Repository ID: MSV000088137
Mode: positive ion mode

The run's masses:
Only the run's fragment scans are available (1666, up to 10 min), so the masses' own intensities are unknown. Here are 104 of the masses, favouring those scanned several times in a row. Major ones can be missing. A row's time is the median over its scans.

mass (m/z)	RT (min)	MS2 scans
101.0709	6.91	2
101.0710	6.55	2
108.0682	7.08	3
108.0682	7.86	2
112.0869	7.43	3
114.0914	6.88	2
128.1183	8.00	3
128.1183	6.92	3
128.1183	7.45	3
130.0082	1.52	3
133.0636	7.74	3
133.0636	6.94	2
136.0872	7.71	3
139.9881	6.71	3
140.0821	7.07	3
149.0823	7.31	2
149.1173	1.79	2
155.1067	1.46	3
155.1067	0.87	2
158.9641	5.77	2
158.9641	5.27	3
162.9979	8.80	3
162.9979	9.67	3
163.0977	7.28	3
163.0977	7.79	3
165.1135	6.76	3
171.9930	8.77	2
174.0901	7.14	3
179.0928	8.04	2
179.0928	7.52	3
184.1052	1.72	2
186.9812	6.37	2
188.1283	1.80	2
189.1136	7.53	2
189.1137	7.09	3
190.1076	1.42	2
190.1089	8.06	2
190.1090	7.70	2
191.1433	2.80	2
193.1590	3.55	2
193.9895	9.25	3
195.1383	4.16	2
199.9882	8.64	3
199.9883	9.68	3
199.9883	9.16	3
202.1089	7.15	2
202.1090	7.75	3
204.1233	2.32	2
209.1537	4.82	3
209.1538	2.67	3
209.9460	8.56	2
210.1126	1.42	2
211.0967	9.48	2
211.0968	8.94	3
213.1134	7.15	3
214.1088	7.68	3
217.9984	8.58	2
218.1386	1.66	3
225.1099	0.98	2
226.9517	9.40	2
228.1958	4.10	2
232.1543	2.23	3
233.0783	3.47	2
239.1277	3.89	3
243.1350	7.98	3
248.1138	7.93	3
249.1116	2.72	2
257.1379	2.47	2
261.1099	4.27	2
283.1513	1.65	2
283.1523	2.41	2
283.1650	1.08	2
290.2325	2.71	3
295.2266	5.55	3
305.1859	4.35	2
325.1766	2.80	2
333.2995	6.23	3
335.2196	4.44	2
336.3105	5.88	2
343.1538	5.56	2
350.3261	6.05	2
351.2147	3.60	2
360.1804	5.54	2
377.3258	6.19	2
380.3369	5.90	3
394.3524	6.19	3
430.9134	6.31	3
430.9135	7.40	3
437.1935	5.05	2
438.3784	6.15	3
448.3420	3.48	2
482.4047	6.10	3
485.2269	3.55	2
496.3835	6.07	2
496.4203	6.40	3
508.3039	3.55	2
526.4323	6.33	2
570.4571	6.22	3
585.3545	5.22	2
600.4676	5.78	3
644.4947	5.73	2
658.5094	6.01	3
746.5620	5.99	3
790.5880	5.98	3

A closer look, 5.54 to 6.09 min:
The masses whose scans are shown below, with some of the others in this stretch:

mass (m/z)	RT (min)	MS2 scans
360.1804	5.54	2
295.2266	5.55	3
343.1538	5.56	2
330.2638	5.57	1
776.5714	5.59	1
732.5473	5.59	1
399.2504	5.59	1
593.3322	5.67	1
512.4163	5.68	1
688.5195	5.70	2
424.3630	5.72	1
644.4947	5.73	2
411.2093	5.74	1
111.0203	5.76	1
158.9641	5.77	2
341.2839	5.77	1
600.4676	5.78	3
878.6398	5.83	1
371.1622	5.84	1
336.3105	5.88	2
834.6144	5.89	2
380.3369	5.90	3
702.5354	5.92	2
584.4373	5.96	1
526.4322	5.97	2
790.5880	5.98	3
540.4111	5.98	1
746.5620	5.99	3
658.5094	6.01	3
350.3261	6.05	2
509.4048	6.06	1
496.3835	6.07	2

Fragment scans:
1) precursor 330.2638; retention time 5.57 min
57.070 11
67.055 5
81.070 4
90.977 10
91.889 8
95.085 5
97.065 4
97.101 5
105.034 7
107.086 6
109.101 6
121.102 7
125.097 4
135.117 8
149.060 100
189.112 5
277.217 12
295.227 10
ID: Composition C18H36NO4+; not identified further.
Peaks: 57.070 C4H9+; 67.055 C5H7+; 81.070 C6H9+; 95.085 C7H11+; 97.065 C6H9O+; 97.101 C7H13+; 105.034 C7H5O+; 107.086 C8H11+; 109.101 C8H13+; 121.102 C9H13+; 125.097 C8H13O+; 135.117 C10H15+; 149.060 C9H9O2+; 189.112 C9H17O4+ (loss of C9H19N); 277.217 C18H29O2+ (loss of 2 H2O + NH3); 295.227 C18H31O3+ (loss of H2O + NH3)

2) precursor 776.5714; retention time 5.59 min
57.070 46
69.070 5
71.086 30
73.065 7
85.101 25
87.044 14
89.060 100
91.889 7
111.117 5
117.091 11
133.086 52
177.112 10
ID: C38H82NO14+; most likely C38H78O14 as [M+NH4]+. No structure assigned.
Possible structures for C38H78O14 [M+NH4]+ (probability): CCCCCCCCCCCCOCCOCCOCCOCCOCCOCCOCCOCCOCCOCCOCCOCCOCCO 0.47; something else 0.53
Peaks: 57.070 C4H9+; 69.070 C5H9+; 71.086 C5H11+; 73.065 C4H9O+; 85.101 C6H13+; 87.044 C4H7O2+; 89.060 C4H9O2+; 111.117 C8H15+; 117.091 C6H13O2+; 133.086 C6H13O3+; 177.112 C8H17O4+

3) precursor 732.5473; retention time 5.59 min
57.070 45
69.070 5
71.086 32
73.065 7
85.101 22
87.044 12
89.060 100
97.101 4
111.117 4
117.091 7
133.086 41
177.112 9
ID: C36H78NO13+; most likely C36H74O13 as [M+NH4]+. No structure assigned.
Possible structures for C36H74O13 [M+NH4]+ (probability): CCCCCCCCCCCCOCCOCCOCCOCCOCCOCCOCCOCCOCCOCCOCCOCCO 0.46; something else 0.54
Peaks: 57.070 C4H9+; 69.070 C5H9+; 71.086 C5H11+; 73.065 C4H9O+; 85.101 C6H13+; 87.044 C4H7O2+; 89.060 C4H9O2+; 97.101 C7H13+; 111.117 C8H15+; 117.091 C6H13O2+; 133.086 C6H13O3+; 177.112 C8H17O4+

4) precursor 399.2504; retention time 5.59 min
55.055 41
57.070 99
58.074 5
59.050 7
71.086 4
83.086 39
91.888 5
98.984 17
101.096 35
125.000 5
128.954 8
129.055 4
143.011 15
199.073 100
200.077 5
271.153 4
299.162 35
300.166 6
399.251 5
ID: C18H39O7P, seen as [M+H]+; assigned to Tri(butoxyethyl)phosphate, CCCCOCCOP(=O)(OCCOCCCC)OCCOCCCC. Likely class: Organic phosphoric acids and derivatives.
Possible structures for C18H39O7P [M+H]+ (probability): Tri(butoxyethyl)phosphate, CCCCOCCOP(=O)(OCCOCCCC)OCCOCCCC 0.95; something else 0.05
Peaks: 55.055 C4H7+; 57.070 C4H9+ from *CCCC; 59.050 C3H7O+; 71.086 C5H11+; 83.086 C6H11+; 98.984 H4O4P+; 101.096 C6H13O+ from *CCOCCCC; 125.000 C2H6O4P+; 129.055 C6H9O3+; 143.011 C2H8O5P+; 199.073 C6H16O5P+; 299.162 C12H28O6P+ from *OP(=O)(OCCOCCCC)OCCOCCCC; 399.251 C18H40O7P+ (precursor)

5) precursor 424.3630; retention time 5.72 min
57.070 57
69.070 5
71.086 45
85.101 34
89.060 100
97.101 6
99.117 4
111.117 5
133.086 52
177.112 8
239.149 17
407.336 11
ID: Tentatively Laureth-5, CCCCCCCCCCCCOCCOCCOCCOCCOCCO or a related isomer (C22H46O6, [M+NH4]+).
Peaks: 57.070 C4H9+; 69.070 C5H9+; 71.086 C5H11+; 85.101 C6H13+; 97.101 C7H13+; 99.117 C7H15+; 111.117 C8H15+; 239.149 C10H23O6+ (loss of C12H27N); 407.336 C22H47O6+ (loss of NH3)

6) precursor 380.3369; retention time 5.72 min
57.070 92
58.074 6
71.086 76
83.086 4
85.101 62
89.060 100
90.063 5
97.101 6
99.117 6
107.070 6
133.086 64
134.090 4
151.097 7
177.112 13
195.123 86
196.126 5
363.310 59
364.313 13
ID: [M+NH4]+ of C20H42O5; probably 3,6,9,12-Tetraoxatetracosan-1-ol, CCCCCCCCCCCCOCCOCCOCCOCCO or a near isomer. Likely class: Organooxygen compounds.
Peaks: 57.070 C4H9+; 71.086 C5H11+; 83.086 C6H11+; 85.101 C6H13+; 97.101 C7H13+; 99.117 C7H15+; 107.070 C4H11O3+; 151.097 C6H15O4+; 195.123 C8H19O5+ (loss of C12H27N); 363.310 C20H43O5+ (loss of NH3)

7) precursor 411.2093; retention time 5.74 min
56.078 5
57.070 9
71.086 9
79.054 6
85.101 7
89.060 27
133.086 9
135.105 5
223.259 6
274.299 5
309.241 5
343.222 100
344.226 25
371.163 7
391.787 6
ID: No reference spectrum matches. Tentative formulas, best first: C24H31N2O2S+ 0.12; C18H32N2NaO7+ 0.08. Low-mass fragments fit 133.086 C6H13O3+, 89.060 C4H9O2+, 85.101 C6H13+, 79.054 C6H7+, 71.086 C5H11+, 57.070 C4H9+. Commonly read as 89.060 (polyethylene glycol unit), though other structures fit.

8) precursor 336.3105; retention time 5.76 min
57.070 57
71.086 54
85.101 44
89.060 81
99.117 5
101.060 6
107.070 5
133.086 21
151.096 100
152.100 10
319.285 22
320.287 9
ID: [M+NH4]+ of C18H38O4; probably Triethylene Glycol Monododecyl Ether, CCCCCCCCCCCCOCCOCCOCCO or a near isomer.
Peaks: 57.070 C4H9+; 71.086 C5H11+; 85.101 C6H13+; 99.117 C7H15+; 101.060 C5H9O2+; 107.070 C4H11O3+; 151.096 C6H15O4+ (loss of C12H27N); 319.285 C18H39O4+ (loss of NH3)

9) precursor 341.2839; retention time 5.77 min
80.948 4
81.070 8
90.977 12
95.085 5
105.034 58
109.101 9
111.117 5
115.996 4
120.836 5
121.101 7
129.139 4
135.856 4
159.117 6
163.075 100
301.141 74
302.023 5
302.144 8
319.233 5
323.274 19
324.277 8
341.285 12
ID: Best ion formula, uncertain: C24H37O+. A better scan would help confirm this. Some main peaks are unassigned, so the spectrum may be mixed.

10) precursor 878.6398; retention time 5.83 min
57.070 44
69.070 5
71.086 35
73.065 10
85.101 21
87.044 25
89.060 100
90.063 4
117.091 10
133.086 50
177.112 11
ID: Tentatively CCCCCCCCCCCCCOCCOCCOCCOCCOCCOCCOCCOCCOCCOCCOCCOCCOCCOCCOCCO or a related isomer (C43H88O16, [M+NH4]+).
Possible structures for C43H88O16 [M+NH4]+ (probability): CCCCCCCCCCCCCOCCOCCOCCOCCOCCOCCOCCOCCOCCOCCOCCOCCOCCOCCOCCO 0.28; CC(C)CCCCCCCCCCOCCOCCOCCOCCOCCOCCOCCOCCOCCOCCOCCOCCOCCOCCOCCO 0.07; something else 0.65
Peaks: 57.070 C4H9+; 69.070 C5H9+; 71.086 C5H11+; 73.065 C4H9O+; 85.101 C6H13+; 87.044 C4H7O2+; 89.060 C4H9O2+; 117.091 C6H13O2+; 133.086 C6H13O3+; 177.112 C8H17O4+

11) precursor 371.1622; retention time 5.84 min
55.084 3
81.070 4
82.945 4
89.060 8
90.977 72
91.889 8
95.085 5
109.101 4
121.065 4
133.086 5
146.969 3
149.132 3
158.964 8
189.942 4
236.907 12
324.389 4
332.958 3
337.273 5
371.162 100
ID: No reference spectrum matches. No confident formula. Low-mass fragments fit 133.086 C6H13O3+, 121.065 C8H9O+, 109.101 C8H13+, 95.085 C7H11+, 89.060 C4H9O2+, 81.070 C6H9+.

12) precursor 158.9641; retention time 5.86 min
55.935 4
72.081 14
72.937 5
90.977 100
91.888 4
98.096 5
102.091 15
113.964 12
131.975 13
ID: Reads as salt cluster ion. A better scan would help confirm this.

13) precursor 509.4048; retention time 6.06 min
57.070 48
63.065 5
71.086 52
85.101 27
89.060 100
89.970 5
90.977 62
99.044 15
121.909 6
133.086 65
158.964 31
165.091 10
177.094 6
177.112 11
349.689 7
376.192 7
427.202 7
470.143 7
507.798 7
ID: C27H57O8+; most likely C27H56O8 as [M+H]+. No structure assigned.
Possible structures for C27H56O8 [M+H]+ (probability): CCCCCCCCCCCCCOCCOCCOCCOCCOCCOCCOCCO 0.28; CCCCCCCCCCCCOCC(C)OCCOCCOCCOCCOCCOCCO 0.16; something else 0.56
Peaks: 57.070 C4H9+; 71.086 C5H11+; 85.101 C6H13+; 99.044 C5H7O2+; 165.091 C10H13O2+

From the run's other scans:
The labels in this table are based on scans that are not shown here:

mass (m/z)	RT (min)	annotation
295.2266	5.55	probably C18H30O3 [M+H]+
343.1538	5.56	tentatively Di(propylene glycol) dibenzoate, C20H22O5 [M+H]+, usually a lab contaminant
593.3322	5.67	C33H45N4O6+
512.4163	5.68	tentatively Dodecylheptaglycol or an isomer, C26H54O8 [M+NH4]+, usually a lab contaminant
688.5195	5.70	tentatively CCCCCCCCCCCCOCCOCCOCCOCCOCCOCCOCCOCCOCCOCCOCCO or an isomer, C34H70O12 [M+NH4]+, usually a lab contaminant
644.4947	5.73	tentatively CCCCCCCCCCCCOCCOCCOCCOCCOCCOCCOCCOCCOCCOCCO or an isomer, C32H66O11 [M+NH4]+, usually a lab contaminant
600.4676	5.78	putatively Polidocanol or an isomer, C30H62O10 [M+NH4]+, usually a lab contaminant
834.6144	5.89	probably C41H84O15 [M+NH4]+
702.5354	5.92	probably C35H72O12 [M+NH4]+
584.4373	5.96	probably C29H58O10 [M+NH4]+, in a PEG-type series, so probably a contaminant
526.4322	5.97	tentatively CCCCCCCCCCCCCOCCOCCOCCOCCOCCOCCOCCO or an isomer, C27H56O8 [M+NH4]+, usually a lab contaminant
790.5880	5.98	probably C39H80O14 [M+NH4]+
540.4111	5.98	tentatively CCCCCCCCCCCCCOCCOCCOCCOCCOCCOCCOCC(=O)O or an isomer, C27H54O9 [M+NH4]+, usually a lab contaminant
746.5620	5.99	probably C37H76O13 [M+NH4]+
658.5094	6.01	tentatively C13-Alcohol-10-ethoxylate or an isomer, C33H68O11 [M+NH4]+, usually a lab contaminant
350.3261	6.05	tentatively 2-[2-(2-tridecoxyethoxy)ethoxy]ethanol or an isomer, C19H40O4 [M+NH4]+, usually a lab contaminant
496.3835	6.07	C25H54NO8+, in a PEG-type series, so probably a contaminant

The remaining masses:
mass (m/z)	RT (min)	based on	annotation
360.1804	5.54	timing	probably [M+NH4]+ of the molecule that gives 343.1538 (tentatively Di(propylene glycol) dibenzoate), usually a lab contaminant
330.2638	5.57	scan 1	C18H36NO4+
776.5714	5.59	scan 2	probably C38H78O14 [M+NH4]+, in a PEG-type series, so probably a contaminant
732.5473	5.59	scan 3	probably C36H74O13 [M+NH4]+, in a PEG-type series, so probably a contaminant
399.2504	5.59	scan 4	Tri(butoxyethyl)phosphate, C18H39O7P [M+H]+, usually a lab contaminant
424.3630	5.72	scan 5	tentatively Laureth-5 or an isomer, C22H46O6 [M+NH4]+, usually a lab contaminant
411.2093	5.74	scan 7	unlabelled
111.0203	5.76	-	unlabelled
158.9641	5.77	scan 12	probably a salt cluster ion
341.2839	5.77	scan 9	tentatively C24H37O+ (the spectrum may be mixed)
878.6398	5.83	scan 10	tentatively CCCCCCCCCCCCCOCCOCCOCCOCCOCCOCCOCCOCCOCCOCCOCCOCCOCCOCCOCCO or an isomer, C43H88O16 [M+NH4]+, usually a lab contaminant
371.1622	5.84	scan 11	unlabelled
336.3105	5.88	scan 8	likely Triethylene Glycol Monododecyl Ether or an isomer, C18H38O4 [M+NH4]+, usually a lab contaminant
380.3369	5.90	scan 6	likely 3,6,9,12-Tetraoxatetracosan-1-ol or an isomer, C20H42O5 [M+NH4]+, usually a lab contaminant
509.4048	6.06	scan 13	probably C27H56O8 [M+H]+

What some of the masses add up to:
- At 5.56 min, 2 masses probably come from one molecule, tentatively Di(propylene glycol) dibenzoate (C20H22O5), usually a lab contaminant: 343.1538 [M+H]+ and 360.1804 [M+NH4]+.